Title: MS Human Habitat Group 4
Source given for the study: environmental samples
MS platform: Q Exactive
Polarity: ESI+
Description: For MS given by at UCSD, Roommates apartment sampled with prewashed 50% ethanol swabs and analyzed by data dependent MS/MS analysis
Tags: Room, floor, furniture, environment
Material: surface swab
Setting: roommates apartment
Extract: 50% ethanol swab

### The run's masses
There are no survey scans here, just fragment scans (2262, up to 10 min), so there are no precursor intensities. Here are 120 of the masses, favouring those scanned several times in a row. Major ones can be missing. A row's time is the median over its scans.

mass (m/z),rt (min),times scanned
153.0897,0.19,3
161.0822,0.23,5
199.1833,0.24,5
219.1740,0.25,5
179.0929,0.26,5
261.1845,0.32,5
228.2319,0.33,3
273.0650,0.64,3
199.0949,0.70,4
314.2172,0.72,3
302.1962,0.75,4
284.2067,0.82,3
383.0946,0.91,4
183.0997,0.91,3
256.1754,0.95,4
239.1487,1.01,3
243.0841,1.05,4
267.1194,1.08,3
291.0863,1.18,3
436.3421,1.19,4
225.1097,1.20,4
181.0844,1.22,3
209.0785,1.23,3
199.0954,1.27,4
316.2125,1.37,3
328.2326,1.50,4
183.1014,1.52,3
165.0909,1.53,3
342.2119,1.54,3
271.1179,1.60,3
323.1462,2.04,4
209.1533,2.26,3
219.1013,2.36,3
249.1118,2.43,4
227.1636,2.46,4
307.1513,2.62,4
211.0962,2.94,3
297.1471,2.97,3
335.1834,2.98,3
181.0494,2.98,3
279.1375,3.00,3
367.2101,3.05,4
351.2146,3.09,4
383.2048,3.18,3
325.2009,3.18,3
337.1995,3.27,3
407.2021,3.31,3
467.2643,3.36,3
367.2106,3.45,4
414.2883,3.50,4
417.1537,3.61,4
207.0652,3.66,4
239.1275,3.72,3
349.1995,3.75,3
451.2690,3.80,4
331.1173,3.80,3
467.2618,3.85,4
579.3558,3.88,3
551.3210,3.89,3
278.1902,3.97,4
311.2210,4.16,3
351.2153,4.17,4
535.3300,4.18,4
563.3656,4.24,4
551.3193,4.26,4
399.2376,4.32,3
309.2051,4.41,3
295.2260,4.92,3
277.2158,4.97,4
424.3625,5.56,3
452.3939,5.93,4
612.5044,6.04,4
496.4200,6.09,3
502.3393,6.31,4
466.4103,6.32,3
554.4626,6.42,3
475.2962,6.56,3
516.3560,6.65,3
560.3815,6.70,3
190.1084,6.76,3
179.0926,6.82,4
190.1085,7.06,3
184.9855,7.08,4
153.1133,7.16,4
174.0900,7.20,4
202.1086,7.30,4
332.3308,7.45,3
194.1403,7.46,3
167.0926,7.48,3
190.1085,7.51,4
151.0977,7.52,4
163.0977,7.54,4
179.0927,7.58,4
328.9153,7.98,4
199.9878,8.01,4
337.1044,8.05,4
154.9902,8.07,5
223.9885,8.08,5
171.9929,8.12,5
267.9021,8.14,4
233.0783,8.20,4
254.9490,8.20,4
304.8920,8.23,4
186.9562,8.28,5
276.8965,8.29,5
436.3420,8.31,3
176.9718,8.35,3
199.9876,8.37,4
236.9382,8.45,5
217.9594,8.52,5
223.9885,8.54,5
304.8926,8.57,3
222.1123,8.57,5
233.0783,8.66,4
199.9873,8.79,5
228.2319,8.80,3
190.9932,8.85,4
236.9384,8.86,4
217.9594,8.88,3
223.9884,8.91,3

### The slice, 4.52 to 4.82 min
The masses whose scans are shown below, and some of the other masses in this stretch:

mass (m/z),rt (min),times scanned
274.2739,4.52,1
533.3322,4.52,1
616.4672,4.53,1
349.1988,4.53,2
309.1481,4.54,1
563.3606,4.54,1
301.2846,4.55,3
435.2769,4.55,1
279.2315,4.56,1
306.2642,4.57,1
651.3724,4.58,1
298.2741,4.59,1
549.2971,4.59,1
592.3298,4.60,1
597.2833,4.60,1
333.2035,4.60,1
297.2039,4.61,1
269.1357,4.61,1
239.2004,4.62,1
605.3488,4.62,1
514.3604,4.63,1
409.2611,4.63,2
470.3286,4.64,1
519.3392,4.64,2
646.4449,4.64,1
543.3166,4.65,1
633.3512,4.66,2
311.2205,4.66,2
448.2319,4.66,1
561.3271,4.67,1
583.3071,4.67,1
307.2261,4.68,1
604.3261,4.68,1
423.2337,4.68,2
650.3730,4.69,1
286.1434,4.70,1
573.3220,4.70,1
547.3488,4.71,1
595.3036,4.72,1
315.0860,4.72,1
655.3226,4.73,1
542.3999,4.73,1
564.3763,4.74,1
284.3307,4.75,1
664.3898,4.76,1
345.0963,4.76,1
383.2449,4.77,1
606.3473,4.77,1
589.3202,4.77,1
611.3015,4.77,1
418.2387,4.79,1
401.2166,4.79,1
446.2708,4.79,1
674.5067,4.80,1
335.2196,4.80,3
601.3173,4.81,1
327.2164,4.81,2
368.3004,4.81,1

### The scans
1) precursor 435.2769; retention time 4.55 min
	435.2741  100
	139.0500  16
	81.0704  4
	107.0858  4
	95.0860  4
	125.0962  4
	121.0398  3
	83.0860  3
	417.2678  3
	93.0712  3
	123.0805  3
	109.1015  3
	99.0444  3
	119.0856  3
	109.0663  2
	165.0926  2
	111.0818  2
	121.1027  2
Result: Neutral losses: H2O to 417.2678. Fragments with one fitting formula: 139.0500 C6H7N2O2+, 125.0962 C8H13O+, 123.0805 C8H11O+, 119.0856 C9H11+, 109.1015 C8H13+, 107.0858 C8H11+, 99.0444 C5H7O2+, 95.0860 C7H11+, 83.0860 C6H11+, 81.0704 C6H9+.

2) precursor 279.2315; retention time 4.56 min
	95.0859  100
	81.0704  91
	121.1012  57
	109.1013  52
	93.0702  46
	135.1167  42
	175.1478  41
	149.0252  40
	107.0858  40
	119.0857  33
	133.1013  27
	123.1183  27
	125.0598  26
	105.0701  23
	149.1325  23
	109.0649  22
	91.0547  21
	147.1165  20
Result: C18H30O2, [M+H]+: FA 18:3 or an isomer (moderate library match).
Assigned peaks: m/z 149.1325 C11H17+; m/z 147.1165 C11H15+; m/z 135.1167 C10H15+; m/z 121.1012 C9H13+; m/z 119.0857 C9H11+; m/z 109.1013 C8H13+; m/z 109.0649 C7H9O+; m/z 107.0858 C8H11+; m/z 105.0701 C8H9+; m/z 95.0859 C7H11+; m/z 93.0702 C7H9+; m/z 91.0547 C7H7+; m/z 81.0704 C6H9+

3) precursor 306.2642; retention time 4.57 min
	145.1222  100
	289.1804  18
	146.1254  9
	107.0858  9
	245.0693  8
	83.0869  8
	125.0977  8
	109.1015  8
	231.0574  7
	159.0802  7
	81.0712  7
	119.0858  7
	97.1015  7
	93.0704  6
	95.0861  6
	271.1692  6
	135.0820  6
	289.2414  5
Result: Tentative composition C16H36NO4+. This ion alone may not settle the call. Confidence 0.75.
Assigned peaks: m/z 145.1222 C8H17O2+; m/z 119.0858 C9H11+; m/z 109.1015 C8H13+; m/z 107.0858 C8H11+; m/z 97.1015 C7H13+; m/z 95.0861 C7H11+; m/z 93.0704 C7H9+

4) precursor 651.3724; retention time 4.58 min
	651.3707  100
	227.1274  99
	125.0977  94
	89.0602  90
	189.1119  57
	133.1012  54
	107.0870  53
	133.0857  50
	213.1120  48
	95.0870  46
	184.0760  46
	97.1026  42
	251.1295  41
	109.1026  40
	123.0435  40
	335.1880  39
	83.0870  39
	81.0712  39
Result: Fragments with one fitting formula: 89.0602 C4H9O2+. Commonly read as 89.0602 (polyethylene glycol unit), though other structures fit.

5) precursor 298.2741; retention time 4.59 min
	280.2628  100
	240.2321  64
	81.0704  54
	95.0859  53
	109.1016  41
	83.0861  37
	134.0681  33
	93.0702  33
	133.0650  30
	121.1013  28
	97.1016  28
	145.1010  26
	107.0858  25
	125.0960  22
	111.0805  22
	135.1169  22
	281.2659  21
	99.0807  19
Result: Ion formula C18H36NO2+; adduct and structure open. Confidence 1.00.
Assigned peaks: m/z 280.2628 C18H34NO+ (loss of H2O); m/z 240.2321 C15H30NO+ (loss of C3H6O); m/z 145.1010 C11H13+; m/z 135.1169 C10H15+; m/z 125.0960 C8H13O+; m/z 121.1013 C9H13+; m/z 111.0805 C7H11O+; m/z 109.1016 C8H13+; m/z 107.0858 C8H11+; m/z 99.0807 C6H11O+; m/z 97.1016 C7H13+; m/z 95.0859 C7H11+; m/z 93.0702 C7H9+; m/z 83.0861 C6H11+; m/z 81.0704 C6H9+

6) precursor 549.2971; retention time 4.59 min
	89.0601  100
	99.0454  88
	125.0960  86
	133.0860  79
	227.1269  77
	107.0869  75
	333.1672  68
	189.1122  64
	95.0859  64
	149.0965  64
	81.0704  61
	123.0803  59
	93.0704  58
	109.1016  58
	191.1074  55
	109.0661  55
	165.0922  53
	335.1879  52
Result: Fragments with one fitting formula: 149.0965 C10H13O+, 125.0960 C8H13O+, 123.0803 C8H11O+, 109.1016 C8H13+, 95.0859 C7H11+, 93.0704 C7H9+, 89.0601 C4H9O2+, 81.0704 C6H9+. Commonly read as 89.0601 (polyethylene glycol unit), though other structures fit.

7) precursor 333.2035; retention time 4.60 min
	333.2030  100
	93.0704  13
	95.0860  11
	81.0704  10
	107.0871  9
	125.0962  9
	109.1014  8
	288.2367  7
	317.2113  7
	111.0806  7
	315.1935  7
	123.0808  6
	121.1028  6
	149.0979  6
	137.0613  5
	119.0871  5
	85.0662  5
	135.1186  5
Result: Ion formula C18H30NaO4+; adduct and structure open. This ion alone may not settle the call.

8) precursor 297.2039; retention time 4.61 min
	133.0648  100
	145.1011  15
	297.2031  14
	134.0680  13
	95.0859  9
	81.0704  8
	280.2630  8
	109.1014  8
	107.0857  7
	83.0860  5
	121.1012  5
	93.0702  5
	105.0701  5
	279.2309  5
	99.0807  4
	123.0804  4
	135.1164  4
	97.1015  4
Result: Fragments with one fitting formula: 95.0859 C7H11+, 93.0702 C7H9+, 83.0860 C6H11+, 81.0704 C6H9+.

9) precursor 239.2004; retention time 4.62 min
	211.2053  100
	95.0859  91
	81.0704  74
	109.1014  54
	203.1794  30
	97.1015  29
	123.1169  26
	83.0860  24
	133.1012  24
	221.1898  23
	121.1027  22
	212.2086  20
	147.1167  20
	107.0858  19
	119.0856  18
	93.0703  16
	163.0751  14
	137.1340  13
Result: Ion formula C15H27O2+; adduct and structure open. Confidence 1.00.
Assigned peaks: m/z 221.1898 C15H25O+ (loss of H2O); m/z 211.2053 C14H27O+ (loss of CO); m/z 203.1794 C15H23+ (loss of 2 H2O); m/z 123.1169 C9H15+; m/z 119.0856 C9H11+; m/z 109.1014 C8H13+; m/z 107.0858 C8H11+; m/z 97.1015 C7H13+; m/z 95.0859 C7H11+; m/z 93.0703 C7H9+; m/z 83.0860 C6H11+; m/z 81.0704 C6H9+

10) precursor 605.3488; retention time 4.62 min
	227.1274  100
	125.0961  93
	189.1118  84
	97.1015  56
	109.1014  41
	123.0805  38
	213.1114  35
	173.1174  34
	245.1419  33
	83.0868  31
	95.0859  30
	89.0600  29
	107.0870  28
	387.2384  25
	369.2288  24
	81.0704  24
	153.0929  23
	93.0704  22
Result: Tentative composition C30H53O12+. Confidence 0.51.
Assigned peaks: m/z 387.2384 C20H35O7+; m/z 369.2288 C20H33O6+; m/z 227.1274 C12H19O4+; m/z 189.1118 C9H17O4+; m/z 173.1174 C9H17O3+; m/z 125.0961 C8H13O+; m/z 123.0805 C8H11O+; m/z 109.1014 C8H13+; m/z 97.1015 C7H13+; m/z 95.0859 C7H11+; m/z 93.0704 C7H9+; m/z 89.0600 C4H9O2+; m/z 81.0704 C6H9+

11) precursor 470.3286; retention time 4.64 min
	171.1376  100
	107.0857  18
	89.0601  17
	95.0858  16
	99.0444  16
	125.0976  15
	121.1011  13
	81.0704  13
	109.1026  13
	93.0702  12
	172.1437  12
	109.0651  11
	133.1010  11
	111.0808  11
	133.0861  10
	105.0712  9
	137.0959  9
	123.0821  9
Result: Fragments with one fitting formula: 121.1011 C9H13+, 111.0808 C7H11O+, 109.0651 C7H9O+, 107.0857 C8H11+, 99.0444 C5H7O2+, 95.0858 C7H11+, 93.0702 C7H9+, 89.0601 C4H9O2+, 81.0704 C6H9+. Commonly read as 89.0601 (polyethylene glycol unit), though other structures fit.

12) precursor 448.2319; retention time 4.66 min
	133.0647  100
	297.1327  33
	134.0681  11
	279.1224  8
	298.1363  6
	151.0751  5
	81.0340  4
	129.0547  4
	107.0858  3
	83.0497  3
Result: Likely formula C24H30O7 ([M+NH4]+, ion C24H34NO7+). Confidence 0.90. Class: Benzene and substituted derivatives.
Assigned peaks: m/z 297.1327 C15H21O6+; m/z 279.1224 C15H19O5+; m/z 151.0751 C9H11O2+; m/z 133.0647 C9H9O+; m/z 129.0547 C6H9O3+; m/z 81.0340 C5H5O+

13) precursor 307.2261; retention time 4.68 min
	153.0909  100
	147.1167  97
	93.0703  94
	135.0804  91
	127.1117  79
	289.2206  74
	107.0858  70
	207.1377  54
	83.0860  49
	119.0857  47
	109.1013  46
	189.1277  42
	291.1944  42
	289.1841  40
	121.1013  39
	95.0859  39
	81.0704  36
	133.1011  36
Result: Likely formula C19H30O3 ([M+H]+, ion C19H31O3+). Confidence 0.80.
Assigned peaks: m/z 207.1377 C13H19O2+; m/z 189.1277 C13H17O+; m/z 153.0909 C9H13O2+; m/z 147.1167 C11H15+; m/z 135.0804 C9H11O+; m/z 127.1117 C8H15O+; m/z 121.1013 C9H13+; m/z 119.0857 C9H11+; m/z 109.1013 C8H13+; m/z 107.0858 C8H11+; m/z 95.0859 C7H11+; m/z 93.0703 C7H9+; m/z 83.0860 C6H11+; m/z 81.0704 C6H9+

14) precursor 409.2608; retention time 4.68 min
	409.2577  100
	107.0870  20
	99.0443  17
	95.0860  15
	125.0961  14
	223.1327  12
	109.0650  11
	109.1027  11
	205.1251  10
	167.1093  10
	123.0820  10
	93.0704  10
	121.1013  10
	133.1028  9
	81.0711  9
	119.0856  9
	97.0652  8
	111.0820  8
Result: Fragments with one fitting formula: 125.0961 C8H13O+, 121.1013 C9H13+, 119.0856 C9H11+, 109.0650 C7H9O+, 99.0443 C5H7O2+, 97.0652 C6H9O+, 95.0860 C7H11+, 93.0704 C7H9+.

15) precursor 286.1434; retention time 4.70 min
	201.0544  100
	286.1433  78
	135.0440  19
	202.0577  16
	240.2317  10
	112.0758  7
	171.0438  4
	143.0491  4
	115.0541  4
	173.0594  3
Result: [M+H]+, C17H19NO3, O=C(C=CC=Cc1ccc2c(c1)OCO2)N1CCCCC1, Piperine [level 2].
Assigned peaks: m/z 286.1433 C17H20NO3+ precursor; m/z 201.0544 C12H9O3+ (*C(=O)C=CC=Cc1ccc2c(c1)OCO2); m/z 173.0594 C11H9O2+ (*C=CC=Cc1ccc2c(c1)OCO2); m/z 171.0438 C11H7O2+; m/z 143.0491 C10H7O+; m/z 135.0440 C8H7O2+; m/z 115.0541 C9H7+; m/z 112.0758 C6H10NO+ (*C(=O)N1CCCCC1)

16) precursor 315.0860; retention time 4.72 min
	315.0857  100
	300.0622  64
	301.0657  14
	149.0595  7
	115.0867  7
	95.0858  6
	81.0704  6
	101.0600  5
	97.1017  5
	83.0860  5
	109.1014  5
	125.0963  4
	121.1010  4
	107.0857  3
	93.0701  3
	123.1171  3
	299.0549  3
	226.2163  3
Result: Ion formula C17H15O6+; adduct and structure open. Possibly formed in the source. Confidence 1.00.
Assigned peaks: m/z 315.0857 C17H15O6+ precursor; m/z 300.0622 C16H12O6+•; m/z 299.0549 C16H11O6+ (loss of CH4); m/z 149.0595 C9H9O2+; m/z 101.0600 C5H9O2+; m/z 93.0701 C7H9+; m/z 81.0704 C6H9+

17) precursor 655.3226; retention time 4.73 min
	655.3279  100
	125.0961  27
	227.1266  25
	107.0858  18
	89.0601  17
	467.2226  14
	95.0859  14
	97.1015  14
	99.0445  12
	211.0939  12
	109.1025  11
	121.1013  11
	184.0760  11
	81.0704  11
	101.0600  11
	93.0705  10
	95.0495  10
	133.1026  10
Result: Fragments with one fitting formula: 125.0961 C8H13O+, 121.1013 C9H13+, 107.0858 C8H11+, 101.0600 C5H9O2+, 99.0445 C5H7O2+, 97.1015 C7H13+, 95.0859 C7H11+, 95.0495 C6H7O+, 93.0705 C7H9+, 89.0601 C4H9O2+, 81.0704 C6H9+. Commonly read as 89.0601 (polyethylene glycol unit), though other structures fit.

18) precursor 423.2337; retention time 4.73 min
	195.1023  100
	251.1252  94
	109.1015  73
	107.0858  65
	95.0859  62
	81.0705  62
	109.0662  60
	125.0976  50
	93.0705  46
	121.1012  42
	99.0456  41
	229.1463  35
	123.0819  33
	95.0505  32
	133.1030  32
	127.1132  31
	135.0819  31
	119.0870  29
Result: Fragments with one fitting formula: 121.1012 C9H13+, 109.1015 C8H13+, 107.0858 C8H11+, 95.0859 C7H11+, 93.0705 C7H9+, 81.0705 C6H9+.

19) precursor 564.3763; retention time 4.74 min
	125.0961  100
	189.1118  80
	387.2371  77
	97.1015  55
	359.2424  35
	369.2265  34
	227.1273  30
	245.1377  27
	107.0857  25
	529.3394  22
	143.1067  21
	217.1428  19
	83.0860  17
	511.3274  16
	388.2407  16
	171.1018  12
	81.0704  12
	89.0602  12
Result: Likely formula C28H50O10 ([M+NH4]+, ion C28H54NO10+). Confidence 0.96.
Assigned peaks: m/z 529.3394 C28H49O9+ (loss of H2O + NH3); m/z 511.3274 C28H47O8+ (loss of 2 H2O + NH3); m/z 387.2371 C20H35O7+; m/z 359.2424 C19H35O6+; m/z 245.1377 C12H21O5+; m/z 227.1273 C12H19O4+; m/z 217.1428 C11H21O4+; m/z 189.1118 C9H17O4+; m/z 171.1018 C9H15O3+; m/z 143.1067 C8H15O2+; m/z 125.0961 C8H13O+; m/z 107.0857 C8H11+; m/z 97.1015 C7H13+; m/z 89.0602 C4H9O2+; m/z 83.0860 C6H11+; m/z 81.0704 C6H9+

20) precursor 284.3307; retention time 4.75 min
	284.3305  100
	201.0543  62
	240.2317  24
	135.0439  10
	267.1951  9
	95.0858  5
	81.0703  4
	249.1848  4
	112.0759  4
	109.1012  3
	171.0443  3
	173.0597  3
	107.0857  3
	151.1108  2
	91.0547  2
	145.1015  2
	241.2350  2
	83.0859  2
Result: Fragments with one fitting formula: 81.0703 C6H9+.

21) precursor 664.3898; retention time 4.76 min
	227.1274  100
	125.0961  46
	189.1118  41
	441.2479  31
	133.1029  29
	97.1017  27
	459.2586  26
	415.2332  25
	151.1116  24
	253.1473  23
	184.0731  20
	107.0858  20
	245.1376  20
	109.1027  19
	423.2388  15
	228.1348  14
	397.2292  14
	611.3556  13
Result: Ion formula C32H58NO13+; adduct and structure open. Confidence 0.99.
Assigned peaks: m/z 459.2586 C23H39O9+; m/z 441.2479 C23H37O8+; m/z 415.2332 C21H35O8+; m/z 253.1473 C17H19NO+•; m/z 227.1274 C12H19O4+; m/z 189.1118 C9H17O4+; m/z 151.1116 C10H15O+; m/z 125.0961 C8H13O+; m/z 107.0858 C8H11+; m/z 97.1017 C7H13+

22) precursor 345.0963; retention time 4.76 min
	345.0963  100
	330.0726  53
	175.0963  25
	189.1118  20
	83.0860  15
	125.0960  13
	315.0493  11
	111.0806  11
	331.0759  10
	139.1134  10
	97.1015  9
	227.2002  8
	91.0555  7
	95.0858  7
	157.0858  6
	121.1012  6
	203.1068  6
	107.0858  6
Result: Likely formula C18H16O7 ([M+H]+, ion C18H17O7+).

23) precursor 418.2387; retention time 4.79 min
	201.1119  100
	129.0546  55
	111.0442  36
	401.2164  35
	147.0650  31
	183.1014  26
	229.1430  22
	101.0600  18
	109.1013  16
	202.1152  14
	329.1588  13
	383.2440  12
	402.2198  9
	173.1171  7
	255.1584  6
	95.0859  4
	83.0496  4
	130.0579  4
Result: Fragments with one fitting formula: 129.0546 C6H9O3+, 111.0442 C6H7O2+, 109.1013 C8H13+, 101.0600 C5H9O2+.

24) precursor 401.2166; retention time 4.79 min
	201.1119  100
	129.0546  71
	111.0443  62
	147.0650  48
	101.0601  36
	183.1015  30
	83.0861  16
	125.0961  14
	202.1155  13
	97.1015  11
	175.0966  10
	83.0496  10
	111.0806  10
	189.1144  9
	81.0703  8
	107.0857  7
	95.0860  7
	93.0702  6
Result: Ion formula C20H33O8+; adduct and structure open. Confidence 0.91.
Assigned peaks: m/z 201.1119 C10H17O4+; m/z 183.1015 C10H15O3+; m/z 175.0966 C8H15O4+; m/z 147.0650 C6H11O4+; m/z 129.0546 C6H9O3+; m/z 125.0961 C8H13O+; m/z 111.0806 C7H11O+; m/z 111.0443 C6H7O2+; m/z 107.0857 C8H11+; m/z 101.0601 C5H9O2+; m/z 97.1015 C7H13+; m/z 95.0860 C7H11+; m/z 93.0702 C7H9+; m/z 83.0861 C6H11+; m/z 83.0496 C5H7O+; m/z 81.0703 C6H9+

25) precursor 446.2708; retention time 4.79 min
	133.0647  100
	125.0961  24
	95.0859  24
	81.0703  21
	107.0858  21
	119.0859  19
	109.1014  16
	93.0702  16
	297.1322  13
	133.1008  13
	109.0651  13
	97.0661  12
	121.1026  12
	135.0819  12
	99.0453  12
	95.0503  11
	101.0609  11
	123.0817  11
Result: Fragments with one fitting formula: 125.0961 C8H13O+, 119.0859 C9H11+, 109.1014 C8H13+, 109.0651 C7H9O+, 107.0858 C8H11+, 95.0859 C7H11+, 93.0702 C7H9+, 81.0703 C6H9+.

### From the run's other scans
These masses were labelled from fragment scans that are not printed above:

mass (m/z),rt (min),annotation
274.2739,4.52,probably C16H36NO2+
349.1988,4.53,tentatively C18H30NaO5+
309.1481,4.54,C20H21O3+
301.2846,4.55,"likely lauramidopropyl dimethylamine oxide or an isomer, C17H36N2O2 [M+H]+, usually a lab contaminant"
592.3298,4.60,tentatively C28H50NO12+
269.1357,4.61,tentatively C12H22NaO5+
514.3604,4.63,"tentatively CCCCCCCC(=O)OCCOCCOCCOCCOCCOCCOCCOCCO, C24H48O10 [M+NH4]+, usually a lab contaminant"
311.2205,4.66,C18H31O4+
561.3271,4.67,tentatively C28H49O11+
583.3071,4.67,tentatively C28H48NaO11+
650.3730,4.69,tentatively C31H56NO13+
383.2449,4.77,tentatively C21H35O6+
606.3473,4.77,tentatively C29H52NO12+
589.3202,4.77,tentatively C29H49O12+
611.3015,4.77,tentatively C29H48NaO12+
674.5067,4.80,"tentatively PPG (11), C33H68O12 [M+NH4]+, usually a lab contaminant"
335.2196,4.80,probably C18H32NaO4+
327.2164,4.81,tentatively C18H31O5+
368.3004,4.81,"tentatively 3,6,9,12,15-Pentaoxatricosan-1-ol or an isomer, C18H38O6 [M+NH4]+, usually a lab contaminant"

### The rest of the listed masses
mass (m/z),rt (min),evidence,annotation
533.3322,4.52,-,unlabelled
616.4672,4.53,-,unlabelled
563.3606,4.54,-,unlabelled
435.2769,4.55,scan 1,unlabelled
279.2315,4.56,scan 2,"tentatively FA 18:3 or an isomer, C18H30O2 [M+H]+"
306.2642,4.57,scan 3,tentatively C16H36NO4+
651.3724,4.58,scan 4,unlabelled
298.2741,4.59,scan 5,C18H36NO2+
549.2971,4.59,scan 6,unlabelled
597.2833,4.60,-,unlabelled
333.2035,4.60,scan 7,probably C18H30NaO4+
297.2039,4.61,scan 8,unlabelled
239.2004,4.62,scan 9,C15H27O2+
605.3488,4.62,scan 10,tentatively C30H53O12+
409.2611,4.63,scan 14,unlabelled
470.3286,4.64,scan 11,unlabelled
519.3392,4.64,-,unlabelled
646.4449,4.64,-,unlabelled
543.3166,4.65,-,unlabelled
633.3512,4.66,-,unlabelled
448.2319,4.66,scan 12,probably C24H30O7 [M+NH4]+
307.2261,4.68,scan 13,probably C19H30O3 [M+H]+
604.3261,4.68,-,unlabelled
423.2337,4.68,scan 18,unlabelled
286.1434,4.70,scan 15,"putatively Piperine, C17H19NO3 [M+H]+"
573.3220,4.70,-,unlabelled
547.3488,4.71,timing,probably [M+H]+ of the molecule that gives 564.3763 (C28H50O10)
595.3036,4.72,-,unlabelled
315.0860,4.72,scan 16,C17H15O6+
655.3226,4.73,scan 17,unlabelled
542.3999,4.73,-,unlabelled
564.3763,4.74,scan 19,probably C28H50O10 [M+NH4]+
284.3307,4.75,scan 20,unlabelled
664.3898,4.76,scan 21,C32H58NO13+
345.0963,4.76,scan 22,probably C18H16O7 [M+H]+
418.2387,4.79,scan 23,unlabelled
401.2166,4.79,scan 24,C20H33O8+
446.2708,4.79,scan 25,unlabelled
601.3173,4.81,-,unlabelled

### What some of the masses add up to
- At 4.74 min, 2 masses probably come from one molecule, C28H50O10: 564.3763 [M+NH4]+ and 547.3488 [M+H]+.